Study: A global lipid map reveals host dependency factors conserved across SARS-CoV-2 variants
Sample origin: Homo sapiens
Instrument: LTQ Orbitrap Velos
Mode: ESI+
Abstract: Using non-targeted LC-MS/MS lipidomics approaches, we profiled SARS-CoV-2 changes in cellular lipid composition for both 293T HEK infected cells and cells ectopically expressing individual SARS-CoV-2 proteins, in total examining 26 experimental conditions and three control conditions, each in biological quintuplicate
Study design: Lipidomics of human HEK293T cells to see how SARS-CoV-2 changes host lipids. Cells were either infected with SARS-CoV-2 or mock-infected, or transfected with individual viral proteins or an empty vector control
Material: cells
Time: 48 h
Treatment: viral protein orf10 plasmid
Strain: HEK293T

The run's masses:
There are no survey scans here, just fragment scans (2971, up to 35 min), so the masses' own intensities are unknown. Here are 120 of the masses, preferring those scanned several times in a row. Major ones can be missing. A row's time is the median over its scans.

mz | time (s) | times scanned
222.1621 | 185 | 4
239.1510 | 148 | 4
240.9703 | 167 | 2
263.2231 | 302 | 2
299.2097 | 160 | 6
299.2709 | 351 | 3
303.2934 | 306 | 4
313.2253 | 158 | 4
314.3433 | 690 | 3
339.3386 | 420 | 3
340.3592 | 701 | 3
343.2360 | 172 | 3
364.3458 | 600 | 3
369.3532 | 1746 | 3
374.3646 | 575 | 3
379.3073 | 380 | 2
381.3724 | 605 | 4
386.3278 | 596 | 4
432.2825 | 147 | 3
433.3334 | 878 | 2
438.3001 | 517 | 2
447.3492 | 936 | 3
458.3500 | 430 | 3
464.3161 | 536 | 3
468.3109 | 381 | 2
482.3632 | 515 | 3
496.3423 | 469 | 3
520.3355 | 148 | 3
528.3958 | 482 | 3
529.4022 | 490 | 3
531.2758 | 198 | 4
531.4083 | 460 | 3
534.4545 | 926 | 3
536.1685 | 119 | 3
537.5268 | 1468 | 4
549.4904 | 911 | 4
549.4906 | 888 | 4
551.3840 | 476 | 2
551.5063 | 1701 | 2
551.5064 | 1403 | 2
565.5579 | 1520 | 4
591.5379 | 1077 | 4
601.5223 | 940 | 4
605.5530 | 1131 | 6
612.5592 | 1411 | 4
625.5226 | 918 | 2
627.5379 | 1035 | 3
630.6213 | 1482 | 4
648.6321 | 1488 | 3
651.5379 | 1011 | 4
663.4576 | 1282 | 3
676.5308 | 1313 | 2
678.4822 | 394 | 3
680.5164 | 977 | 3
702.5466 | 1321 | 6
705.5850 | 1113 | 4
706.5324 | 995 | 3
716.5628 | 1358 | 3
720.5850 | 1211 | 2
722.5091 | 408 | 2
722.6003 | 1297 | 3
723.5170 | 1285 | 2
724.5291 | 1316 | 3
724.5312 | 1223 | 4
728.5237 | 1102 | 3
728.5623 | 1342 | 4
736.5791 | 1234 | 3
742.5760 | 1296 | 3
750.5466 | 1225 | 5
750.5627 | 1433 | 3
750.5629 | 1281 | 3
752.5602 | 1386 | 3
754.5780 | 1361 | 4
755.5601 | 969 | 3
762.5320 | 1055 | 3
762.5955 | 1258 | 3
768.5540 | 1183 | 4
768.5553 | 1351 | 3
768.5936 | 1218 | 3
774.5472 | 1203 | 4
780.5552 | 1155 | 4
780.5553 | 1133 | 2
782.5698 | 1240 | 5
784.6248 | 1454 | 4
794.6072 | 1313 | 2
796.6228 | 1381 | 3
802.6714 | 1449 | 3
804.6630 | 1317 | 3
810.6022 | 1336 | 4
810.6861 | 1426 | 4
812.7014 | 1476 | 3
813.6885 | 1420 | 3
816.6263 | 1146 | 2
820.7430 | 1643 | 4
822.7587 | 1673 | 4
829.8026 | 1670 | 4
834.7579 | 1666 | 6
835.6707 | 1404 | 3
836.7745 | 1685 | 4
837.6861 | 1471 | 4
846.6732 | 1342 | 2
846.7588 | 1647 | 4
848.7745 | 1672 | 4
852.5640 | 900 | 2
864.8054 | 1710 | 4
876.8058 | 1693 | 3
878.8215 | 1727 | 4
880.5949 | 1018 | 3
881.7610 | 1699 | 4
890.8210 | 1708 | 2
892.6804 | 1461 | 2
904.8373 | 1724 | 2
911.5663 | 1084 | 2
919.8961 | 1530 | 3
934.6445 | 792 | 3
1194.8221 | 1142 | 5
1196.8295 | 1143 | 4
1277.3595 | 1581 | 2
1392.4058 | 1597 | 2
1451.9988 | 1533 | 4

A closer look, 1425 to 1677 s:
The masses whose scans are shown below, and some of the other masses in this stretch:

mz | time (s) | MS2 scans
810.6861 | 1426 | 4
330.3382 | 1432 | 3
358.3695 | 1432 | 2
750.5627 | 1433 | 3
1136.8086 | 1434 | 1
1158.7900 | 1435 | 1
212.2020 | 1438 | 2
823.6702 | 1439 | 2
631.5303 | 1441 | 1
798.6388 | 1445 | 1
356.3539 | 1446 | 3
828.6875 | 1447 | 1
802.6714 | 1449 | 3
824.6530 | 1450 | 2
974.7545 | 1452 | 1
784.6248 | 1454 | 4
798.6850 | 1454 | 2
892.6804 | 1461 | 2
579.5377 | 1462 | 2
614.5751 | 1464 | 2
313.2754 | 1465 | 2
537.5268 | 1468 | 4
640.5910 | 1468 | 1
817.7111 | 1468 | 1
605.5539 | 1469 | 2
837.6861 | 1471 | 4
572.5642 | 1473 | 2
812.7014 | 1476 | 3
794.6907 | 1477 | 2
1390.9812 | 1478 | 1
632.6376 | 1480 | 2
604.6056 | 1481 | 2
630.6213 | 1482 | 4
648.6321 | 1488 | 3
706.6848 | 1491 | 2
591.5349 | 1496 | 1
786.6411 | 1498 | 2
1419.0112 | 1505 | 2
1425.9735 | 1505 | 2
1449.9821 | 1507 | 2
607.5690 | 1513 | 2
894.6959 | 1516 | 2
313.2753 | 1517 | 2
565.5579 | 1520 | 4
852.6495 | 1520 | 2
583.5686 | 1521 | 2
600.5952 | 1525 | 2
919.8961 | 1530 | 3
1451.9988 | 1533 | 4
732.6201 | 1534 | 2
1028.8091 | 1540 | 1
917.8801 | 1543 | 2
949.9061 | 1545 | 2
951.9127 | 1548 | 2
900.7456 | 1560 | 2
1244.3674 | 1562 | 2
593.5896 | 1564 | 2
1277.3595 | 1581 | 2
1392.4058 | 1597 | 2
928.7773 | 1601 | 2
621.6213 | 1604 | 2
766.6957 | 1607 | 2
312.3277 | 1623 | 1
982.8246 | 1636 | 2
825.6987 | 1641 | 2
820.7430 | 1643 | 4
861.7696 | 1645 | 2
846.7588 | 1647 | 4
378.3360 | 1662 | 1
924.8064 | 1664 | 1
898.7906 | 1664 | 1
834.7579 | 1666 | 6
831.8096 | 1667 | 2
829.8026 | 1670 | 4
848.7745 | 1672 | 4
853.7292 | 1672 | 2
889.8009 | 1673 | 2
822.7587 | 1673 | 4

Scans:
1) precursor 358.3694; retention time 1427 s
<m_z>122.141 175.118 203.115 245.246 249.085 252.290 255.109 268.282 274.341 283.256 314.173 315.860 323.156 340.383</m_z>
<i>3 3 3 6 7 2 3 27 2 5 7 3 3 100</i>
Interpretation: Ion formula probably C22H48NO2+.

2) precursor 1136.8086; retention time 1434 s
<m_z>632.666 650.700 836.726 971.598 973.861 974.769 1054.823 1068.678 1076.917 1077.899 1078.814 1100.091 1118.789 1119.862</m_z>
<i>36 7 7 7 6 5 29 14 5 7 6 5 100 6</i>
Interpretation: Ion formula probably C60H114NO18+.

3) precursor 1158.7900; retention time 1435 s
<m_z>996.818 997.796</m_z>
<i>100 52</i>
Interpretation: Ion formula probably C60H113NNaO18+. Another ion of the same compound would help confirm this.

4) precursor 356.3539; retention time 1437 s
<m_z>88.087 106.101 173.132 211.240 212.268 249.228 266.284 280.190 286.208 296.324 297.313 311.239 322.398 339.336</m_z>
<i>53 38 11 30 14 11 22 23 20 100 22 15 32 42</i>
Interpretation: The ion is C22H46NO2+.

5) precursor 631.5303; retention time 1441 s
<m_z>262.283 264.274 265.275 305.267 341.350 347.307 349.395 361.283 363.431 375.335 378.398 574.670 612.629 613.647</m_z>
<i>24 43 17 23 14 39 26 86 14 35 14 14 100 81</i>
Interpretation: Ion formula probably C38H72NaO5+. Another ion of the same compound would help confirm this.

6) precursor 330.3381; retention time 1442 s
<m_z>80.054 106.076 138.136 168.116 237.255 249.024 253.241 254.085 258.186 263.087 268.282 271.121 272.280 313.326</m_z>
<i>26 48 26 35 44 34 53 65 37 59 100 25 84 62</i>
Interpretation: Ion formula probably C20H44NO2+. Some main peaks are unassigned, so the spectrum may be mixed.

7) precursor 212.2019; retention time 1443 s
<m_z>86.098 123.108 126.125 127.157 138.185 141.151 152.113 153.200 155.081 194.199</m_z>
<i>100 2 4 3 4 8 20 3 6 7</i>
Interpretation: Ion formula probably C13H26NO+. This scan alone may not settle the call. Some main peaks are unassigned, so the spectrum may be mixed.

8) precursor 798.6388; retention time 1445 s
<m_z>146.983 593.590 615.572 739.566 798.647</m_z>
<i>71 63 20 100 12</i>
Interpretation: Probably PC O-36:0, C44H90NO7P, as [M+Na]+. Estimated probability 0.76.
Assigned peaks: 146.983 C2H5NaO4P+; 593.590 C39H77O3+; 615.572 C39H76NaO3+; 739.566 C41H81NaO7P+; 798.647 precursor

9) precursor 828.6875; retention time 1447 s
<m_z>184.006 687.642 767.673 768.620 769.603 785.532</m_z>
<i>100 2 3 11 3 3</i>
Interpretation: Ion formula probably C48H95NO7P+. This scan alone may not settle the call.

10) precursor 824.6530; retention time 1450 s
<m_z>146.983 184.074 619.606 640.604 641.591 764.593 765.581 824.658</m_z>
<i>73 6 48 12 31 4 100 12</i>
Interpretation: Ion formula probably C46H92NNaO7P+. Estimated probability 0.64. Likely class: Glycerophospholipids.
Assigned peaks: 146.983 C2H5NaO4P+; 619.606 C41H79O3+; 640.604 C41H79NNaO2+; 641.591 C43H77O3+; 765.581 C43H83NaO7P+; 824.658 precursor

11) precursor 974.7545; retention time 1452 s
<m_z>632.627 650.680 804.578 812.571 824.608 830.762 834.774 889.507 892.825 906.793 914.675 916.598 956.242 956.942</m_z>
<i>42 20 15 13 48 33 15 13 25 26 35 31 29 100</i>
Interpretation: Ion formula probably C54H104NO13+.

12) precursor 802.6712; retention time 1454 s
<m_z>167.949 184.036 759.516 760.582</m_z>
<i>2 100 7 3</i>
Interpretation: Ion formula probably C46H93NO7P+. This scan alone may not settle the call.

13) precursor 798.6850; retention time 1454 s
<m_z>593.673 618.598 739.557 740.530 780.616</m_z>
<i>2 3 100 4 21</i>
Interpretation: Ion formula probably C47H92NO8+. This scan alone may not settle the call. Some main peaks are unassigned, so the spectrum may be mixed.

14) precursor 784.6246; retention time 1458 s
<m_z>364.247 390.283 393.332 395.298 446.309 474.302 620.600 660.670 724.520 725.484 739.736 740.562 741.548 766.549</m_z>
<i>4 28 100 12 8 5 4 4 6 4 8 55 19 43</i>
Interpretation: Ion formula probably C45H87NO7P+.

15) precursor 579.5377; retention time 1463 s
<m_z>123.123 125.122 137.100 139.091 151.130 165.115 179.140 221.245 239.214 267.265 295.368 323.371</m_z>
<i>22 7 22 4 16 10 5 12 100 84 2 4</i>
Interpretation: The ion is C37H71O4+. This scan alone may not settle the call. Some main peaks are unassigned, so the spectrum may be mixed.

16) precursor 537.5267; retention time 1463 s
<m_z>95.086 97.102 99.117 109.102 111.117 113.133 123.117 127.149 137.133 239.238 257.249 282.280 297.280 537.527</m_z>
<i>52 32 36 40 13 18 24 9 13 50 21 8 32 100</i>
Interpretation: Formula candidates: C35H69O3+ 0.89. Top candidate: [M+H]+ of C35H68O3. Under C35H69O3+: peaks explained: 297.280 C19H37O2+, 257.249 C16H33O2+, 239.238 C16H31O+, 137.133 C10H17+, 127.149 C9H19+, 123.117 C9H15+, 113.133 C8H17+, 111.117 C8H15+, 109.102 C8H13+, 99.117 C7H15+, 97.102 C7H13+, 95.086 C7H11+.

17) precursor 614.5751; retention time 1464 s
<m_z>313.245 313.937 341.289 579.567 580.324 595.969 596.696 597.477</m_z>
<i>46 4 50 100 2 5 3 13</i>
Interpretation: Ion formula probably C37H76NO5+. This scan alone may not settle the call. Some main peaks are unassigned, so the spectrum may be mixed.

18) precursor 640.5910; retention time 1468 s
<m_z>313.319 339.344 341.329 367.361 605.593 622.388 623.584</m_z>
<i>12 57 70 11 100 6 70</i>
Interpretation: Ion formula probably C39H78NO5+. This scan alone may not settle the call. Some main peaks are unassigned, so the spectrum may be mixed.

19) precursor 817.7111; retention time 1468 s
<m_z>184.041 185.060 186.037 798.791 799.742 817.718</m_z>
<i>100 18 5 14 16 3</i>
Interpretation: Ion formula probably C47H96N2O6P+. What was isolated is the M+2 isotope of that ion.

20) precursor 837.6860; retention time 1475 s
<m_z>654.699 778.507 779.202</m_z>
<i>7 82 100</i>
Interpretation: Ion formula probably C47H95N2NaO6P+. This scan alone may not settle the call. Some main peaks are unassigned, so the spectrum may be mixed.

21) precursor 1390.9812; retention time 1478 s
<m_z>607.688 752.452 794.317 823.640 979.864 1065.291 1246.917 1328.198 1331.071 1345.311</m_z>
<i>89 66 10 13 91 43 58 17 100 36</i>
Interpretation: Ion formula probably C75H142NO17P2+. This scan alone may not settle the call.

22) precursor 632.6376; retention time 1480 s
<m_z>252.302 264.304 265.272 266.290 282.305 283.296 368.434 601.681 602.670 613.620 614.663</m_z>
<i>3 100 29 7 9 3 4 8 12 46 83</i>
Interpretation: Ion formula probably C42H82NO2+. This scan alone may not settle the call. Some main peaks are unassigned, so the spectrum may be mixed.

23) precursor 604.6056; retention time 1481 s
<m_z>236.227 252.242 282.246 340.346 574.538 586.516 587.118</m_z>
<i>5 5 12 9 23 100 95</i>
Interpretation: Likely inorganic or metal-containing ion. Estimated probability 0.80.

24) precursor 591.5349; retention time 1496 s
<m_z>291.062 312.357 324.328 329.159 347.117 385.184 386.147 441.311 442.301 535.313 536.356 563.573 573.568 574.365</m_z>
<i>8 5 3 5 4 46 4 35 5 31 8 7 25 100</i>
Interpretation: Ion formula probably C36H72NaO4+. Another ion of the same compound would help confirm this. Some main peaks are unassigned, so the spectrum may be mixed.

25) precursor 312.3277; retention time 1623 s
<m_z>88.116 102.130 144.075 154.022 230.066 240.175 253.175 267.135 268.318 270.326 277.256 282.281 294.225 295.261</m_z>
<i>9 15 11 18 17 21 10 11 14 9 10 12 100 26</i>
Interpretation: Ion formula probably C20H42NO+. Another ion of the same compound would help confirm this. Some main peaks are unassigned, so the spectrum may be mixed.

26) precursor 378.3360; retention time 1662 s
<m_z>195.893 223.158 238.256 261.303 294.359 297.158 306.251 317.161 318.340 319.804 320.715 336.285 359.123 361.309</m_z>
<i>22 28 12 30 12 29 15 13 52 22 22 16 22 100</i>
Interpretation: The ion is C22H45NNaO2+. Another ion of the same compound would help confirm this. Some main peaks are unassigned, so the spectrum may be mixed.

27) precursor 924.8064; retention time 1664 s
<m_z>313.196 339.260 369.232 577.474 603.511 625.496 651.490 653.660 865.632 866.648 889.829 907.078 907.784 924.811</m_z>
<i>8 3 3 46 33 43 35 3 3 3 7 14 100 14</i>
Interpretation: The ion is C59H106NO6+.

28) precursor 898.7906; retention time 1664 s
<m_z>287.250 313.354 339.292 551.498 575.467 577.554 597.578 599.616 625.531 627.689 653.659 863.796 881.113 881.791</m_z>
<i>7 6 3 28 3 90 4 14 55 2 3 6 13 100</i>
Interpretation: The ion is C57H104NO6+.

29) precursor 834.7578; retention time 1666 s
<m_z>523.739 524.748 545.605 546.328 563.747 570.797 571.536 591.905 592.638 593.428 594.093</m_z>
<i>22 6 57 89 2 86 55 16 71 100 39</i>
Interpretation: The ion is C52H100NO6+. This scan alone may not settle the call. Some main peaks are unassigned, so the spectrum may be mixed.

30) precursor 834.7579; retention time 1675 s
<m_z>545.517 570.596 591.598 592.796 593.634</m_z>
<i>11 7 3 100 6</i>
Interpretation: Ion formula probably C52H100NO6+. This scan alone may not settle the call. Some main peaks are unassigned, so the spectrum may be mixed.

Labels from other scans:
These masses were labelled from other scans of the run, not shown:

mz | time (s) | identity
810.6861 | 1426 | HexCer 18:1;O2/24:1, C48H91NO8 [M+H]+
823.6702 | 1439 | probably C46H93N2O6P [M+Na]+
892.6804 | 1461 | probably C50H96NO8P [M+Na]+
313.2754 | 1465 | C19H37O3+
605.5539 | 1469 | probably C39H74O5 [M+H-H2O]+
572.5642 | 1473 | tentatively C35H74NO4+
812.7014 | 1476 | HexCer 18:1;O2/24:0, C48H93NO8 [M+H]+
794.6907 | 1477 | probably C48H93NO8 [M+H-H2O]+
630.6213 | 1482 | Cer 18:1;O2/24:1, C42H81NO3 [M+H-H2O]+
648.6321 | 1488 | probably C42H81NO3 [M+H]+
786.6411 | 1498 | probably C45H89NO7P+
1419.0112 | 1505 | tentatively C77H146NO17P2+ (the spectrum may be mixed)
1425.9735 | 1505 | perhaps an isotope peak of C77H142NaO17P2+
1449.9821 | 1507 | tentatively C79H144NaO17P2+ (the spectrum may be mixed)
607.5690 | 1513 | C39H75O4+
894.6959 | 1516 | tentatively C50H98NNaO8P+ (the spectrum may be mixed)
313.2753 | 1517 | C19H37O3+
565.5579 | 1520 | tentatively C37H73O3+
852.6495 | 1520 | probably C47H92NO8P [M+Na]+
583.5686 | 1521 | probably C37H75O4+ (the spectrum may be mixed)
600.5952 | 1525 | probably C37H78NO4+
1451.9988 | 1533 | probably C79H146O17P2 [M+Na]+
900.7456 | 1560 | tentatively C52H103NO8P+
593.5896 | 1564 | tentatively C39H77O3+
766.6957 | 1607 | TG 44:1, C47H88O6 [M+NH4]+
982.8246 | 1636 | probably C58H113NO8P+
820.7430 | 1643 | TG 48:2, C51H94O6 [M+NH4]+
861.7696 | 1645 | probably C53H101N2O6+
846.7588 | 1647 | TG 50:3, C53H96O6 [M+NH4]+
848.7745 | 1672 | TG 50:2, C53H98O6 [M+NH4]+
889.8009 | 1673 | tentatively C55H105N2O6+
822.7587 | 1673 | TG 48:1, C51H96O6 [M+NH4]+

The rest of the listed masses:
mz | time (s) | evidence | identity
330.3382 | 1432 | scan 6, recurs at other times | tentatively C20H44NO2+ (the spectrum may be mixed) (perhaps background, or a peak's tail)
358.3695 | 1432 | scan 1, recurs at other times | tentatively C22H48NO2+ (perhaps background, or a peak's tail)
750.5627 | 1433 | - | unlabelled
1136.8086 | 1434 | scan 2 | tentatively C60H114NO18+
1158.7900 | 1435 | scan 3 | tentatively C60H113NNaO18+
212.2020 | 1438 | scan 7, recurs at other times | tentatively C13H26NO+ (the spectrum may be mixed) (perhaps background, or a peak's tail)
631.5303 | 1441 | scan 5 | tentatively C38H72NaO5+
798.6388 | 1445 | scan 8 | likely PC O-36:0, C44H90NO7P [M+Na]+
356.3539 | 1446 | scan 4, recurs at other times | probably C22H46NO2+ (perhaps background, or a peak's tail)
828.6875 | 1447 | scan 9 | tentatively C48H95NO7P+
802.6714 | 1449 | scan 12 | tentatively C46H93NO7P+
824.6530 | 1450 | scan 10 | tentatively C46H92NNaO7P+
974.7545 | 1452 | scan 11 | tentatively C54H104NO13+
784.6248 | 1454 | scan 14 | tentatively C45H87NO7P+
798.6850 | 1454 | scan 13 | tentatively C47H92NO8+ (the spectrum may be mixed)
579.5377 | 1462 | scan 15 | probably C37H71O4+ (the spectrum may be mixed)
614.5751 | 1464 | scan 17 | tentatively C37H76NO5+ (the spectrum may be mixed)
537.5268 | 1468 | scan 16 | unlabelled
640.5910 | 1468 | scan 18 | tentatively C39H78NO5+ (the spectrum may be mixed)
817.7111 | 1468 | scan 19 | perhaps an isotope peak of C47H96N2O6P+
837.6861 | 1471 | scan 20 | tentatively C47H95N2NaO6P+ (the spectrum may be mixed)
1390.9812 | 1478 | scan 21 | tentatively C75H142NO17P2+
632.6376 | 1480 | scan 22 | tentatively C42H82NO2+ (the spectrum may be mixed)
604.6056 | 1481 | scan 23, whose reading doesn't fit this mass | unlabelled
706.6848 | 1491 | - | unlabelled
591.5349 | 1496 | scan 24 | tentatively C36H72NaO4+ (the spectrum may be mixed)
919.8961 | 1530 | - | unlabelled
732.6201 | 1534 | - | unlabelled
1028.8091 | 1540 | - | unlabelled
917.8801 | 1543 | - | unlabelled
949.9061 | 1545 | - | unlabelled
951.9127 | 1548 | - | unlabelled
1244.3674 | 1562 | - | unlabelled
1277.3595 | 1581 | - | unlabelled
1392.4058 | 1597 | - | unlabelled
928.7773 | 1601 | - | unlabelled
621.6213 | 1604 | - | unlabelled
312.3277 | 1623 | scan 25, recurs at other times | tentatively C20H42NO+ (the spectrum may be mixed) (perhaps background, or a peak's tail)
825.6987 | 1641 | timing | probably [M+Na]+ of the molecule that gives 820.7430 (TG 48:2)
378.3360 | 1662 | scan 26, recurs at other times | probably C22H45NNaO2+ (the spectrum may be mixed) (perhaps background, or a peak's tail)
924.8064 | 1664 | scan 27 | probably C59H106NO6+
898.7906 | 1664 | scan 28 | probably C57H104NO6+
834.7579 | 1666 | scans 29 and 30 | probably C52H100NO6+ (the spectrum may be mixed)
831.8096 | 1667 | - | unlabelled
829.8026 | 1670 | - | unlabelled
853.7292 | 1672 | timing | probably [M+Na]+ of the molecule that gives 848.7745 (TG 50:2)

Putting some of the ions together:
- At 1643 s, 2 masses probably come from one molecule, TG 48:2 (C51H94O6): 820.7430 [M+NH4]+ and 825.6987 [M+Na]+.
- At 1672 s, 2 masses probably come from one molecule, TG 50:2 (C53H98O6): 848.7745 [M+NH4]+ and 853.7292 [M+Na]+.